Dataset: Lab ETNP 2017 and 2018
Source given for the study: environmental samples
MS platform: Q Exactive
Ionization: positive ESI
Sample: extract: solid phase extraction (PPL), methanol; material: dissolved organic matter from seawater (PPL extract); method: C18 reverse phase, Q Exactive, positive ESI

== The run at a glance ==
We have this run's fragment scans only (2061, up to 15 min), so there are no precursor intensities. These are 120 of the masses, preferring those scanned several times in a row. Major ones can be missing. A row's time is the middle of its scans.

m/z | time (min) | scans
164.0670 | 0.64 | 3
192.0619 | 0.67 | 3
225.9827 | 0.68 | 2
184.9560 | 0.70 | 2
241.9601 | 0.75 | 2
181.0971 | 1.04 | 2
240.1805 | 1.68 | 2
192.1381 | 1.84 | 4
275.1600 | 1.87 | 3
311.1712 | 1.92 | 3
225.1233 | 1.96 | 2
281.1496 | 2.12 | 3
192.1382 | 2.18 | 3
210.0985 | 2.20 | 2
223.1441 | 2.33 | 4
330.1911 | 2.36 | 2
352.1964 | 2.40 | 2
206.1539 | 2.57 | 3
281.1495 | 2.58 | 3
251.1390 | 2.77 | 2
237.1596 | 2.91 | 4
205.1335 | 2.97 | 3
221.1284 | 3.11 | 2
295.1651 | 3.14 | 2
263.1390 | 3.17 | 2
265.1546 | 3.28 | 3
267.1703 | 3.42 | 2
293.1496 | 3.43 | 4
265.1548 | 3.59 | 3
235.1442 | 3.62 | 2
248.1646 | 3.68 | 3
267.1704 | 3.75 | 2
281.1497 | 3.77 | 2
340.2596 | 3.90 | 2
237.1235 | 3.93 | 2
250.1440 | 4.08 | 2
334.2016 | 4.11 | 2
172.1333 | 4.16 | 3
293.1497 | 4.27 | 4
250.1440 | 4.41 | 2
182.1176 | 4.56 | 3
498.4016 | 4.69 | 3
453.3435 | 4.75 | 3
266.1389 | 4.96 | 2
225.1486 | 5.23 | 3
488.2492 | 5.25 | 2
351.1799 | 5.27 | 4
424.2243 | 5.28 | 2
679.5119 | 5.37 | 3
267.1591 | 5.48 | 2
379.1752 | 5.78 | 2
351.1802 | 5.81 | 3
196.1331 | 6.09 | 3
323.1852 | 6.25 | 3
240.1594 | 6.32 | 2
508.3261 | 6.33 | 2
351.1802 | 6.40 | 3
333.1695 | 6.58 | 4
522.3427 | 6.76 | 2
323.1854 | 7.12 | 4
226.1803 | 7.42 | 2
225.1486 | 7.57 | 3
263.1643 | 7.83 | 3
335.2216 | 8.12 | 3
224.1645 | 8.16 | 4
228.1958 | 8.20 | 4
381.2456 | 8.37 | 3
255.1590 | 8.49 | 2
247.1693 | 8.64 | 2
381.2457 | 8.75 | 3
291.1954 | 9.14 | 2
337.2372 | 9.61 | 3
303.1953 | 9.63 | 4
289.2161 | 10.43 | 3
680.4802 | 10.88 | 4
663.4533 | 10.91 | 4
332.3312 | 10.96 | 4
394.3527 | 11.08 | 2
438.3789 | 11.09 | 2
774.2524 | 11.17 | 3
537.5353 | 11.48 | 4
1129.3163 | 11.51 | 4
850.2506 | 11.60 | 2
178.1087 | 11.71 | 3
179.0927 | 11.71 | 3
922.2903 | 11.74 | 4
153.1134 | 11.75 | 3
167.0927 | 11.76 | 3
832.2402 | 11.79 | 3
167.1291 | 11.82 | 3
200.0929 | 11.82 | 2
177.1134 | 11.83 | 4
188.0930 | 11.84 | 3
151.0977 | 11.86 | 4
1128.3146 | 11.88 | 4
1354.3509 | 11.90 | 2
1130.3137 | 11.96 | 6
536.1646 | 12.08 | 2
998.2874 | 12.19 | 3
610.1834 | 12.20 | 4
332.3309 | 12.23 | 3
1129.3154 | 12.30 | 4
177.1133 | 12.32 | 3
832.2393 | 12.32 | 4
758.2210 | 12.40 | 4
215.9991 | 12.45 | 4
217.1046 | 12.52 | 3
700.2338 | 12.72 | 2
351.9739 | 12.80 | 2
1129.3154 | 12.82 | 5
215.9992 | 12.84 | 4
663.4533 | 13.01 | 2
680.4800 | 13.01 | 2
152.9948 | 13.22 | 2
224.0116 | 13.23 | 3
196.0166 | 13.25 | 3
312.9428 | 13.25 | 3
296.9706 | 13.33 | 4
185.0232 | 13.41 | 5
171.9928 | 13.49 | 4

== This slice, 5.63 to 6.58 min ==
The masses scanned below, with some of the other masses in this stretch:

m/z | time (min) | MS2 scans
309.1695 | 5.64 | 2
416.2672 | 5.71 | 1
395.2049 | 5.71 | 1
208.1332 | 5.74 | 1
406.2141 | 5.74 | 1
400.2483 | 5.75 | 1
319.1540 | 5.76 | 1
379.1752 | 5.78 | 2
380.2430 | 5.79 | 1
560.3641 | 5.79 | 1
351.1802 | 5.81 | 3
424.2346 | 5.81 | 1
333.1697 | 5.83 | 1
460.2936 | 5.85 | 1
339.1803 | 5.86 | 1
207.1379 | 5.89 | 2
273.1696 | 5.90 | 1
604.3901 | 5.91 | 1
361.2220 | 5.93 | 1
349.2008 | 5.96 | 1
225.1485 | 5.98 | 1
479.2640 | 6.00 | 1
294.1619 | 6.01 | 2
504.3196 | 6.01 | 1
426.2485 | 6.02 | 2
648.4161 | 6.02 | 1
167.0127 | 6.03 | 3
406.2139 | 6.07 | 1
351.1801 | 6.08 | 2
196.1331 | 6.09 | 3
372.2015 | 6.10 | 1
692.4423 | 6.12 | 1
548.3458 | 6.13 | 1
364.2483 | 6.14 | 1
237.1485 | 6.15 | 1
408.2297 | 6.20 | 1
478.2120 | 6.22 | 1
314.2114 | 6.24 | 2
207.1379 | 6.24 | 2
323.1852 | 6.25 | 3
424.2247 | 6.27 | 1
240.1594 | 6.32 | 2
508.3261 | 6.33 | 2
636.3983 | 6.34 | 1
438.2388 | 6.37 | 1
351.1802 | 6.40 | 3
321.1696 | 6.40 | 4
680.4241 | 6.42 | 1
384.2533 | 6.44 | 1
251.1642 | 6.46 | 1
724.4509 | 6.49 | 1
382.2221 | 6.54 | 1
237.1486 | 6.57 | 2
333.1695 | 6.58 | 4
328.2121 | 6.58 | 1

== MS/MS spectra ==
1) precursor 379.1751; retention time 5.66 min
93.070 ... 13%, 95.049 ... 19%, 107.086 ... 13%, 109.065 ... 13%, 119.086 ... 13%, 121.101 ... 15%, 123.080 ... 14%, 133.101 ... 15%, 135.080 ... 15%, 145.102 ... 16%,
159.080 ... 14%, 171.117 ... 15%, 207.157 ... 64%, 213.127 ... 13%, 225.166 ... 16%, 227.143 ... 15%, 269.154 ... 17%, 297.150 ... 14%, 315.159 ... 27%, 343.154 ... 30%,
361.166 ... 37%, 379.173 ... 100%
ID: Neutral losses: 2 H2O to 343.154, CH2O2 + H2O to 315.159. Low-mass fragments fit 171.117 C13H15+, 145.102 C11H13+, 135.080 C9H11O+, 133.101 C10H13+, 123.080 C8H11O+, 121.101 C9H13+, 119.086 C9H11+, 109.065 C7H9O+, 107.086 C8H11+, 95.049 C6H7O+, 93.070 C7H9+.

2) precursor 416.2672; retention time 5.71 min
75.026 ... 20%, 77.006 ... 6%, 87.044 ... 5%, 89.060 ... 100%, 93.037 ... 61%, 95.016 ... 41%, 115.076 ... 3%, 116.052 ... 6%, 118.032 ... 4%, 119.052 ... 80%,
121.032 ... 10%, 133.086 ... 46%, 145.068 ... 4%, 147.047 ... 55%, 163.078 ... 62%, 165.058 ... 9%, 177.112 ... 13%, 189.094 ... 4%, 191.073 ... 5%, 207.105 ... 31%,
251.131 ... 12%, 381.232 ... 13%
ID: Low-mass fragments fit 133.086 C6H13O3+, 89.060 C4H9O2+.

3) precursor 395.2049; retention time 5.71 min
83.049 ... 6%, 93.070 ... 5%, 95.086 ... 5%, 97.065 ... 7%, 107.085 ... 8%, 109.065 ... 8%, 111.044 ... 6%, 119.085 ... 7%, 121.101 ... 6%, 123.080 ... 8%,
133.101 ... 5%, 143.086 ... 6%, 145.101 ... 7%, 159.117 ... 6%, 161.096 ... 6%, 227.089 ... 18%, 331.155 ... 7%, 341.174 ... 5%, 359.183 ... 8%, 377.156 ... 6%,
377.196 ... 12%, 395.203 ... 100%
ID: Neutral losses: 2 H2O to 359.183, 3 H2O to 341.174. Low-mass fragments fit 161.096 C11H13O+, 159.117 C12H15+, 143.086 C11H11+, 133.101 C10H13+, 123.080 C8H11O+, 121.101 C9H13+, 111.044 C6H7O2+, 109.065 C7H9O+, 107.085 C8H11+, 97.065 C6H9O+, 95.086 C7H11+, 93.070 C7H9+, 83.049 C5H7O+.

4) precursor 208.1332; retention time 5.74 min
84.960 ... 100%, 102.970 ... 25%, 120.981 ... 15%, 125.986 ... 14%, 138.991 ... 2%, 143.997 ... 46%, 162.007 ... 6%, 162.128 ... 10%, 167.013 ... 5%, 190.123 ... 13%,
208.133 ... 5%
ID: Ion formula C12H18NO2+; adduct and structure open. Another ion of the same compound would help confirm this. Much of the strong signal is not assigned to this ion.

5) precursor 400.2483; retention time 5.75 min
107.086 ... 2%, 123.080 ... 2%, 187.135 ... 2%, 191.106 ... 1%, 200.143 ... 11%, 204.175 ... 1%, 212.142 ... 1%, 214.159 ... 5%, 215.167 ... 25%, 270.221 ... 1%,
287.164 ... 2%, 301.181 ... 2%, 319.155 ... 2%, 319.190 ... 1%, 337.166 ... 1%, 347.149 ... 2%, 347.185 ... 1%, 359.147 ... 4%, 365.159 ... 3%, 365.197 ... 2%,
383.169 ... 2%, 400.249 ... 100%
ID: Ion formula probably C24H34NO4+.
Peak formulas, by exact mass:
  107.086 C8H11+
  123.080 C8H11O+
  191.106 C12H15O2+
  200.143 C14H18N+
  204.175 C14H22N+ loss of C10H12O4
  214.159 C15H20N+ loss of C9H14O4
  215.167 C15H21N+•
  270.221 C19H28N+ loss of C5H6O4
  287.164 C18H23O3+ loss of C6H11NO
  319.190 C19H27O4+ loss of C5H7N
  400.249 C24H34NO4+ precursor

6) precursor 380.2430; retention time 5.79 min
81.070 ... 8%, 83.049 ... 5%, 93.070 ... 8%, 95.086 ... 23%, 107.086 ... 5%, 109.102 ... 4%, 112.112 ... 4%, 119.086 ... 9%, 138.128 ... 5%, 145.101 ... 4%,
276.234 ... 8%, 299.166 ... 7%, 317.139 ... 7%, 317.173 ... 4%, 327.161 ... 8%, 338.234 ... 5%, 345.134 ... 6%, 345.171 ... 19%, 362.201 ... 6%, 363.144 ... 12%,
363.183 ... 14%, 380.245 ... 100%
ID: Ion C21H34NO5+, likely [M+H]+ of C21H33NO5; structure open.

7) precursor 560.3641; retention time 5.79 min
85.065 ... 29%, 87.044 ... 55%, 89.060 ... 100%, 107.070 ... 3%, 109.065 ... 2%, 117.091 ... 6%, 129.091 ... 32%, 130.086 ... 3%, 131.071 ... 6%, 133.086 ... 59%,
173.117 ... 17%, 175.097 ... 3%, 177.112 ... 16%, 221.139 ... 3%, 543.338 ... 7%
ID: Tentatively C=CCOCCOCCOCCOCCOCCOCCOCCOCCOCCOCCOCCO (C25H50O12, [M+NH4]+). Class: Organooxygen compounds.
Ranked candidates for C25H50O12 [M+NH4]+:
  C=CCOCCOCCOCCOCCOCCOCCOCCOCCOCCOCCOCCO, p=0.62
  something else, p=0.38
Peak formulas, by exact mass:
  85.065 C5H9O+
  87.044 C4H7O2+
  89.060 C4H9O2+
  117.091 C6H13O2+
  129.091 C7H13O2+
  131.071 C6H11O3+
  133.086 C6H13O3+
  173.117 C9H17O3+
  177.112 C8H17O4+
  543.338 C25H51O12+ loss of NH3

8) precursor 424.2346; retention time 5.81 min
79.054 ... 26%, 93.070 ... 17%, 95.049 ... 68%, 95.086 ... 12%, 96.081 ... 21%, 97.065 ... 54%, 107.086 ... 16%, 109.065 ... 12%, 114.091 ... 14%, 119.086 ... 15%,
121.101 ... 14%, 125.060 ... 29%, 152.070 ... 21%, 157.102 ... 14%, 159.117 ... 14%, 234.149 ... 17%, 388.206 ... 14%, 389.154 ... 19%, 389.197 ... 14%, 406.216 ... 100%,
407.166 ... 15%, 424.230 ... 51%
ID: Neutral losses: H2O + NH3 to 389.197. Low-mass fragments fit 159.117 C12H15+, 157.102 C12H13+, 152.070 C8H10NO2+, 125.060 C7H9O2+, 121.101 C9H13+, 119.086 C9H11+, 114.091 C6H12NO+, 109.065 C7H9O+, 107.086 C8H11+, 97.065 C6H9O+, 96.081 C6H10N+, 95.086 C7H11+, 95.049 C6H7O+, 93.070 C7H9+, 79.054 C6H7+.

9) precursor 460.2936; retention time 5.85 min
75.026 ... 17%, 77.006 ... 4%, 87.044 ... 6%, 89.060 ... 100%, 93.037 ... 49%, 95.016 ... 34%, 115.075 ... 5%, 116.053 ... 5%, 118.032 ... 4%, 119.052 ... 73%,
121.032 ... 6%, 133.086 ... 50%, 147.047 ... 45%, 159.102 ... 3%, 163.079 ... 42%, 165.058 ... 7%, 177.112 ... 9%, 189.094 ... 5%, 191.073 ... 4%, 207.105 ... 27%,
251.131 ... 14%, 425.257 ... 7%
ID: Low-mass fragments fit 133.086 C6H13O3+, 89.060 C4H9O2+, 87.044 C4H7O2+.

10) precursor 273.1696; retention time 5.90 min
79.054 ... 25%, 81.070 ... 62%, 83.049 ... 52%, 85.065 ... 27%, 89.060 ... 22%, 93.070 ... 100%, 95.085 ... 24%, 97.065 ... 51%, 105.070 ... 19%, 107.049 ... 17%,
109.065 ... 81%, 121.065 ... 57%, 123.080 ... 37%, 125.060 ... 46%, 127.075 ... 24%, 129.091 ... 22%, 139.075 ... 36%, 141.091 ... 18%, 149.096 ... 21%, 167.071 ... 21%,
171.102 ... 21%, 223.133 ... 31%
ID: Ion C14H25O5+, likely [M+H]+ of C14H24O5; structure open.
Peak formulas, by exact mass:
  79.054 C6H7+ loss of C8H18O5
  81.070 C6H9+ loss of C8H16O5
  83.049 C5H7O+ loss of C9H18O4
  85.065 C5H9O+ loss of C9H16O4
  89.060 C4H9O2+ loss of C10H16O3
  93.070 C7H9+ loss of C7H16O5
  95.085 C7H11+ loss of C7H14O5
  97.065 C6H9O+ loss of C8H16O4
  105.070 C8H9+
  107.049 C7H7O+
  109.065 C7H9O+ loss of C7H16O4
  121.065 C8H9O+
  123.080 C8H11O+ loss of C6H14O4
  125.060 C7H9O2+ loss of C7H16O3
  127.075 C7H11O2+ loss of C7H14O3
  129.091 C7H13O2+ loss of C7H12O3
  139.075 C8H11O2+ loss of C6H14O3
  141.091 C8H13O2+ loss of C6H12O3
  149.096 C10H13O+
  171.102 C9H15O3+ loss of C5H10O2
  223.133 C13H19O3+

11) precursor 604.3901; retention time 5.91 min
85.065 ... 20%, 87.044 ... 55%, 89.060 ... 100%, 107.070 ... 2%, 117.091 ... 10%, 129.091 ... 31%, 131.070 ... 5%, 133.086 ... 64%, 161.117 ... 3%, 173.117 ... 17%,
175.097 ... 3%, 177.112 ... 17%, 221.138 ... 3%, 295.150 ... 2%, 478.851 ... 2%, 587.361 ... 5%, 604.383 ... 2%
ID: Tentatively C=CCOCCOCCOCCOCCOCCOCCOCCOCCOCCOCCOCCOCCO (C27H54O13, [M+NH4]+). Class: Organooxygen compounds.
Ranked candidates for C27H54O13 [M+NH4]+:
  C=CCOCCOCCOCCOCCOCCOCCOCCOCCOCCOCCOCCOCCO, p=0.56
  something else, p=0.44
Peak formulas, by exact mass:
  85.065 C5H9O+
  87.044 C4H7O2+
  89.060 C4H9O2+
  117.091 C6H13O2+
  129.091 C7H13O2+
  131.070 C6H11O3+
  133.086 C6H13O3+
  173.117 C9H17O3+
  177.112 C8H17O4+

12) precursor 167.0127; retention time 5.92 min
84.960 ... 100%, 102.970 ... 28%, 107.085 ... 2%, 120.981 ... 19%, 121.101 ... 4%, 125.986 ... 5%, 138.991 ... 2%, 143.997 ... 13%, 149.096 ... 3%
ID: Reads as inorganic or metal-containing ion.

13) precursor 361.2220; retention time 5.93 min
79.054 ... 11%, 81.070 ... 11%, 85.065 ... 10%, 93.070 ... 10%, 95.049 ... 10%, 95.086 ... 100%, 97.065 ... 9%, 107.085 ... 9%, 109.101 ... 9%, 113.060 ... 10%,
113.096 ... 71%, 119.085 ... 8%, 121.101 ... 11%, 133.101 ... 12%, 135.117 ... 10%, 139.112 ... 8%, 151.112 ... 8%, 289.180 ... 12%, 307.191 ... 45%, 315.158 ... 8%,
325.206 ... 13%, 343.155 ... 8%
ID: Ion C18H33O7+, likely [M+H]+ of C18H32O7; structure open.
Peak formulas, by exact mass:
  79.054 C6H7+
  81.070 C6H9+
  85.065 C5H9O+
  93.070 C7H9+
  95.049 C6H7O+
  95.086 C7H11+
  97.065 C6H9O+
  107.085 C8H11+
  109.101 C8H13+
  113.060 C6H9O2+
  113.096 C7H13O+
  119.085 C9H11+
  121.101 C9H13+
  133.101 C10H13+
  135.117 C10H15+
  139.112 C9H15O+
  151.112 C10H15O+
  289.180 C18H25O3+
  307.191 C18H27O4+ loss of 3 H2O

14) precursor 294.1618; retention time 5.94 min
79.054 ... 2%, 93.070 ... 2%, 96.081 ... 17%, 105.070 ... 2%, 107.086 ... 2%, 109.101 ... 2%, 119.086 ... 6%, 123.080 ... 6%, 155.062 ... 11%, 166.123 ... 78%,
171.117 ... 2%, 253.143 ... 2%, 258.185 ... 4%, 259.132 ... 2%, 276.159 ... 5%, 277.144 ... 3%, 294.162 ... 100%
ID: Candidate ion formulas, none certain: C17H25ClNO+ 0.32. Low-mass fragments fit 166.123 C10H16NO+, 123.080 C8H11O+, 119.086 C9H11+, 96.081 C6H10N+.

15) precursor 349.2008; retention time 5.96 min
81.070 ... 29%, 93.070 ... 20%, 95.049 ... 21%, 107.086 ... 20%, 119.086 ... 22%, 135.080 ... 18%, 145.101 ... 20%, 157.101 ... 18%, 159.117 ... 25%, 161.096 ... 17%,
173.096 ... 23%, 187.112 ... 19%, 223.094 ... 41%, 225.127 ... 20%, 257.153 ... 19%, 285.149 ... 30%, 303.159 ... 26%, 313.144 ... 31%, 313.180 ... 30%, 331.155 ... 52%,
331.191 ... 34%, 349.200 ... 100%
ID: Ion C20H29O5+, likely [M+H]+ of C20H28O5; structure open.
Peak formulas, by exact mass:
  81.070 C6H9+
  93.070 C7H9+
  95.049 C6H7O+
  107.086 C8H11+
  119.086 C9H11+
  135.080 C9H11O+
  145.101 C11H13+
  157.101 C12H13+ loss of C8H16O5
  159.117 C12H15+ loss of C8H14O5
  161.096 C11H13O+ loss of C9H16O4
  173.096 C12H13O+ loss of C8H16O4
  187.112 C13H15O+ loss of C7H14O4
  257.153 C17H21O2+ loss of C3H8O3
  285.149 C18H21O3+
  303.159 C18H23O4+ loss of C2H6O
  313.180 C20H25O3+ loss of 2 H2O
  331.191 C20H27O4+ loss of H2O
  349.200 C20H29O5+ precursor

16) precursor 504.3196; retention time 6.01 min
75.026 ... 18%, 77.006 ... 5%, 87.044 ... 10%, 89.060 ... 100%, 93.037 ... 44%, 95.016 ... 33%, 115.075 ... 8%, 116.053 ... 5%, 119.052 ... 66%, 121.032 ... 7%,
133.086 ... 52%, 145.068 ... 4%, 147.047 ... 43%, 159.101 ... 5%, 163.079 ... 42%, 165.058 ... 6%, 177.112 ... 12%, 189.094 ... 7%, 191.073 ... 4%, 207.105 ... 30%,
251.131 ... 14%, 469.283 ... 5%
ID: Low-mass fragments fit 133.086 C6H13O3+, 115.075 C6H11O2+, 89.060 C4H9O2+, 87.044 C4H7O2+.

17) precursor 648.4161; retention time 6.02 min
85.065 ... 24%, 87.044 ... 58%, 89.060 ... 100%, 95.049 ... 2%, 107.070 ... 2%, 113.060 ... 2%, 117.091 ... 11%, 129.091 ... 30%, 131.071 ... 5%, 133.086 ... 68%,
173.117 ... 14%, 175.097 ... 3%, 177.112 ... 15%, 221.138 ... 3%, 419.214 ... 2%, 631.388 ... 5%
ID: Tentatively C=CCOCCOCCOCCOCCOCCOCCOCCOCCOCCOCCOCCOCCOCCO (C29H58O14, [M+NH4]+). Class: Organooxygen compounds.
Ranked candidates for C29H58O14 [M+NH4]+:
  C=CCOCCOCCOCCOCCOCCOCCOCCOCCOCCOCCOCCOCCOCCO, p=0.50
  C=C(C)OCCOCCOCCOCCOCCOCCOCCOCCOCCOCCOCCOCCOCCO (in silico), p=0.03
  something else, p=0.47
Peak formulas, by exact mass:
  85.065 C5H9O+
  87.044 C4H7O2+
  89.060 C4H9O2+
  117.091 C6H13O2+
  129.091 C7H13O2+
  131.071 C6H11O3+
  133.086 C6H13O3+
  173.117 C9H17O3+
  177.112 C8H17O4+

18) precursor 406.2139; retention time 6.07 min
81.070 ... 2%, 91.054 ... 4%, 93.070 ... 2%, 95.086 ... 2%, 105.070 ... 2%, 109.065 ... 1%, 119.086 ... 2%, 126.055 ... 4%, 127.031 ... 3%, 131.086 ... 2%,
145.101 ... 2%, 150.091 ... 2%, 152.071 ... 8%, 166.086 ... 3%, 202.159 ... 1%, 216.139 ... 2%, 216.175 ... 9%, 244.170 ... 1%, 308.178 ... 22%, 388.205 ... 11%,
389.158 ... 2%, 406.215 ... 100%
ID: [M+H]+ of C23H32ClNO3; a weak lead is halichlorine, CC1C=CC(O)C=C(Cl)CCOC(=O)C2=CCC3CCCC4(CCCC14)N3C2 or something close to it.
Ranked candidates for C23H32ClNO3 [M+H]+:
  halichlorine, CC1C=CC(O)C=C(Cl)CCOC(=O)C2=CCC3CCCC4(CCCC14)N3C2, p=0.27
  something else, p=0.73
Peak formulas, by exact mass:
  81.070 C6H9+
  91.054 C7H7+
  93.070 C7H9+
  95.086 C7H11+
  105.070 C8H9+
  109.065 C7H9O+
  119.086 C9H11+
  126.055 C6H8NO2+
  127.031 C7H8Cl+
  131.086 C10H11+
  145.101 C11H13+
  150.091 C9H12NO+
  152.071 C8H10NO2+
  166.086 C9H12NO2+
  202.159 C14H20N+
  216.139 C14H18NO+ loss of C9H15ClO2
  216.175 C15H22N+ loss of C8H11ClO3
  244.170 C16H22NO+ loss of C7H11ClO2
  308.178 C18H27ClNO+ loss of C5H6O2
  406.215 C23H33ClNO3+ precursor

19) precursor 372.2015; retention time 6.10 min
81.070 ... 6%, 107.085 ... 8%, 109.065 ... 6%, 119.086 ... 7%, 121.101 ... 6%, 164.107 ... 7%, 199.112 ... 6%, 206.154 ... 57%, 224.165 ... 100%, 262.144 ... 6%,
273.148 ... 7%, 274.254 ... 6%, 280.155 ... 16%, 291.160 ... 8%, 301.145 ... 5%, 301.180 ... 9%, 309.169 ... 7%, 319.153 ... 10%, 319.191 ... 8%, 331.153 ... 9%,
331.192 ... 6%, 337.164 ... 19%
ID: Ion formula probably C18H30NO7+.
Peak formulas, by exact mass:
  81.070 C6H9+
  107.085 C8H11+
  109.065 C7H9O+
  119.086 C9H11+
  121.101 C9H13+
  164.107 C10H14NO+
  199.112 C14H15O+
  206.154 C13H20NO+ loss of C5H10O6
  224.165 C13H22NO2+ loss of C5H8O5
  262.144 C15H20NO3+
  273.148 C17H21O3+
  280.155 C15H22NO4+ loss of C3H8O3
  291.160 C17H23O4+
  319.153 C18H23O5+ loss of 2 H2O + NH3
  337.164 C18H25O6+ loss of H2O + NH3

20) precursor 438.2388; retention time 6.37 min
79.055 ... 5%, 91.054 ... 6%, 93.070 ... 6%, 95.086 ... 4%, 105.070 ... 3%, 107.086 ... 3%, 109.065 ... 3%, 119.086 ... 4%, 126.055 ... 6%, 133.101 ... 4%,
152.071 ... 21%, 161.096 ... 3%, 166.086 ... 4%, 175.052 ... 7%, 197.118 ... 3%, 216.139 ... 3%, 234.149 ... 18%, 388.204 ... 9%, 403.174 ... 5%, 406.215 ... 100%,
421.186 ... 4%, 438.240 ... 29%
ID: Ion formula probably C25H32N3O4+. This spectrum alone may not be enough to confirm it.

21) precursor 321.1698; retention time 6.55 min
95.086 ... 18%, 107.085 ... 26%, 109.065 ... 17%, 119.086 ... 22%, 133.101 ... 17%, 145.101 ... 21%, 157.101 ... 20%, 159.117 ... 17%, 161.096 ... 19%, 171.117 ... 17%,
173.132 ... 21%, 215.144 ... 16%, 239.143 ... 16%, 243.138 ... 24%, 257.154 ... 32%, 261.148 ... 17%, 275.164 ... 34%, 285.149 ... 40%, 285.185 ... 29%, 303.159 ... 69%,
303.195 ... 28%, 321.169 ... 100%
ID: Ion C18H25O5+, likely [M+H]+ of C18H24O5; structure open.
Peak formulas, by exact mass:
  95.086 C7H11+
  107.085 C8H11+
  109.065 C7H9O+
  119.086 C9H11+
  133.101 C10H13+ loss of C8H12O5
  145.101 C11H13+ loss of C7H12O5
  157.101 C12H13+ loss of C6H12O5
  159.117 C12H15+ loss of C6H10O5
  161.096 C11H13O+ loss of C7H12O4
  171.117 C13H15+ loss of C5H10O5
  173.132 C13H17+ loss of C5H8O5
  215.144 C15H19O+ loss of C3H6O4
  239.143 C17H19O+
  243.138 C16H19O2+ loss of C2H6O3
  257.154 C17H21O2+ loss of CH2O2 + H2O
  261.148 C16H21O3+ loss of C2H4O2
  275.164 C17H23O3+ loss of CH2O2
  285.149 C18H21O3+ loss of 2 H2O
  303.159 C18H23O4+ loss of H2O
  321.169 C18H25O5+ precursor

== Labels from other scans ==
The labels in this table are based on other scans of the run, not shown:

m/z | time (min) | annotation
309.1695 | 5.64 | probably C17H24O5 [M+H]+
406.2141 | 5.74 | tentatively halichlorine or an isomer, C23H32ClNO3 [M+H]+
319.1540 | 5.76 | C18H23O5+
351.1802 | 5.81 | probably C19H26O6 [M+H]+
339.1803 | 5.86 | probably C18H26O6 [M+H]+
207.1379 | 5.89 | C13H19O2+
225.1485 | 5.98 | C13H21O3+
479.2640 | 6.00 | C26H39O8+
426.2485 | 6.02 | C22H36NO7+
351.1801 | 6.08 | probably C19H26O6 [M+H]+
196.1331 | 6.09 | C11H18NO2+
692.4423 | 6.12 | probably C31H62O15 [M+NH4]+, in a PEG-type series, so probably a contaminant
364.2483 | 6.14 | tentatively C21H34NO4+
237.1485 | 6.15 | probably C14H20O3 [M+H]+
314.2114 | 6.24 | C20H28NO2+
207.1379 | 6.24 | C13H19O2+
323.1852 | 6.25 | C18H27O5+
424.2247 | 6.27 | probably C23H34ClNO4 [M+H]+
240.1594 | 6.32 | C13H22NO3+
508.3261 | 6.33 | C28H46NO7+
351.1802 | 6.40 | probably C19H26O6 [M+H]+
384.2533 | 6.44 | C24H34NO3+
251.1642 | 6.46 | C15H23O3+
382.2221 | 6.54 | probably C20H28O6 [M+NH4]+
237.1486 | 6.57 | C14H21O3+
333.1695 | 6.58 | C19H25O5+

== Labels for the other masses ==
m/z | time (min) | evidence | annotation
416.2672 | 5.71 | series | likely an ethoxylated polymer, one of a series with steps of C2H4O
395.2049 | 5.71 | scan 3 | unlabelled
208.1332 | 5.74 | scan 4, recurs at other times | probably C12H18NO2+ (the spectrum may be mixed) (perhaps background, or a peak's tail)
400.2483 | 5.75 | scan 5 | tentatively C24H34NO4+
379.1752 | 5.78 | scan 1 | unlabelled
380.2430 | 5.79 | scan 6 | probably C21H33NO5 [M+H]+
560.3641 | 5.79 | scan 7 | tentatively C=CCOCCOCCOCCOCCOCCOCCOCCOCCOCCOCCOCCO, C25H50O12 [M+NH4]+, usually a lab contaminant
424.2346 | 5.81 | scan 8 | unlabelled
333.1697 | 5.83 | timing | probably [M+H-H2O]+ of the molecule that gives 351.1802 (C19H26O6)
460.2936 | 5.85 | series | likely an ethoxylated polymer, one of a series with steps of C2H4O
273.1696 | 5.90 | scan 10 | probably C14H24O5 [M+H]+
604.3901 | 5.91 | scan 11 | tentatively C=CCOCCOCCOCCOCCOCCOCCOCCOCCOCCOCCOCCOCCO, C27H54O13 [M+NH4]+, usually a lab contaminant
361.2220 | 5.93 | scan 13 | probably C18H32O7 [M+H]+
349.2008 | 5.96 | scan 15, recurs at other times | probably C20H28O5 [M+H]+ (perhaps background, or a peak's tail)
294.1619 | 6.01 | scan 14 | unlabelled
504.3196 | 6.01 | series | likely an ethoxylated polymer, one of a series with steps of C2H4O
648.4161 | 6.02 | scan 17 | tentatively C=CCOCCOCCOCCOCCOCCOCCOCCOCCOCCOCCOCCOCCOCCO, C29H58O14 [M+NH4]+, usually a lab contaminant
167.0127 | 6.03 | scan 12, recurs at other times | probably an inorganic or metal-containing ion (perhaps background, or a peak's tail)
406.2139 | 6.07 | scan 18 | tentatively halichlorine or an isomer, C23H32ClNO3 [M+H]+
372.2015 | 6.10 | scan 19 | tentatively C18H30NO7+
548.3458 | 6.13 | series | likely an ethoxylated polymer, one of a series with steps of C2H4O
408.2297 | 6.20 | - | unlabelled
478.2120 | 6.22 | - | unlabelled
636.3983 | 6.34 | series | likely an ethoxylated polymer, one of a series with steps of C2H4O
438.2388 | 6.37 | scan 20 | tentatively C25H32N3O4+
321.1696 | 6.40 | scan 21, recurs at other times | probably C18H24O5 [M+H]+ (perhaps background, or a peak's tail)
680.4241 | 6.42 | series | likely an ethoxylated polymer, one of a series with steps of C2H4O
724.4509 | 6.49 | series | likely an ethoxylated polymer, one of a series with steps of C2H4O
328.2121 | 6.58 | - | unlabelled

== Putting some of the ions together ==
- At 5.81 min, 2 masses probably come from one molecule, C19H26O6: 351.1802 [M+H]+ and 333.1697 [M+H-H2O]+.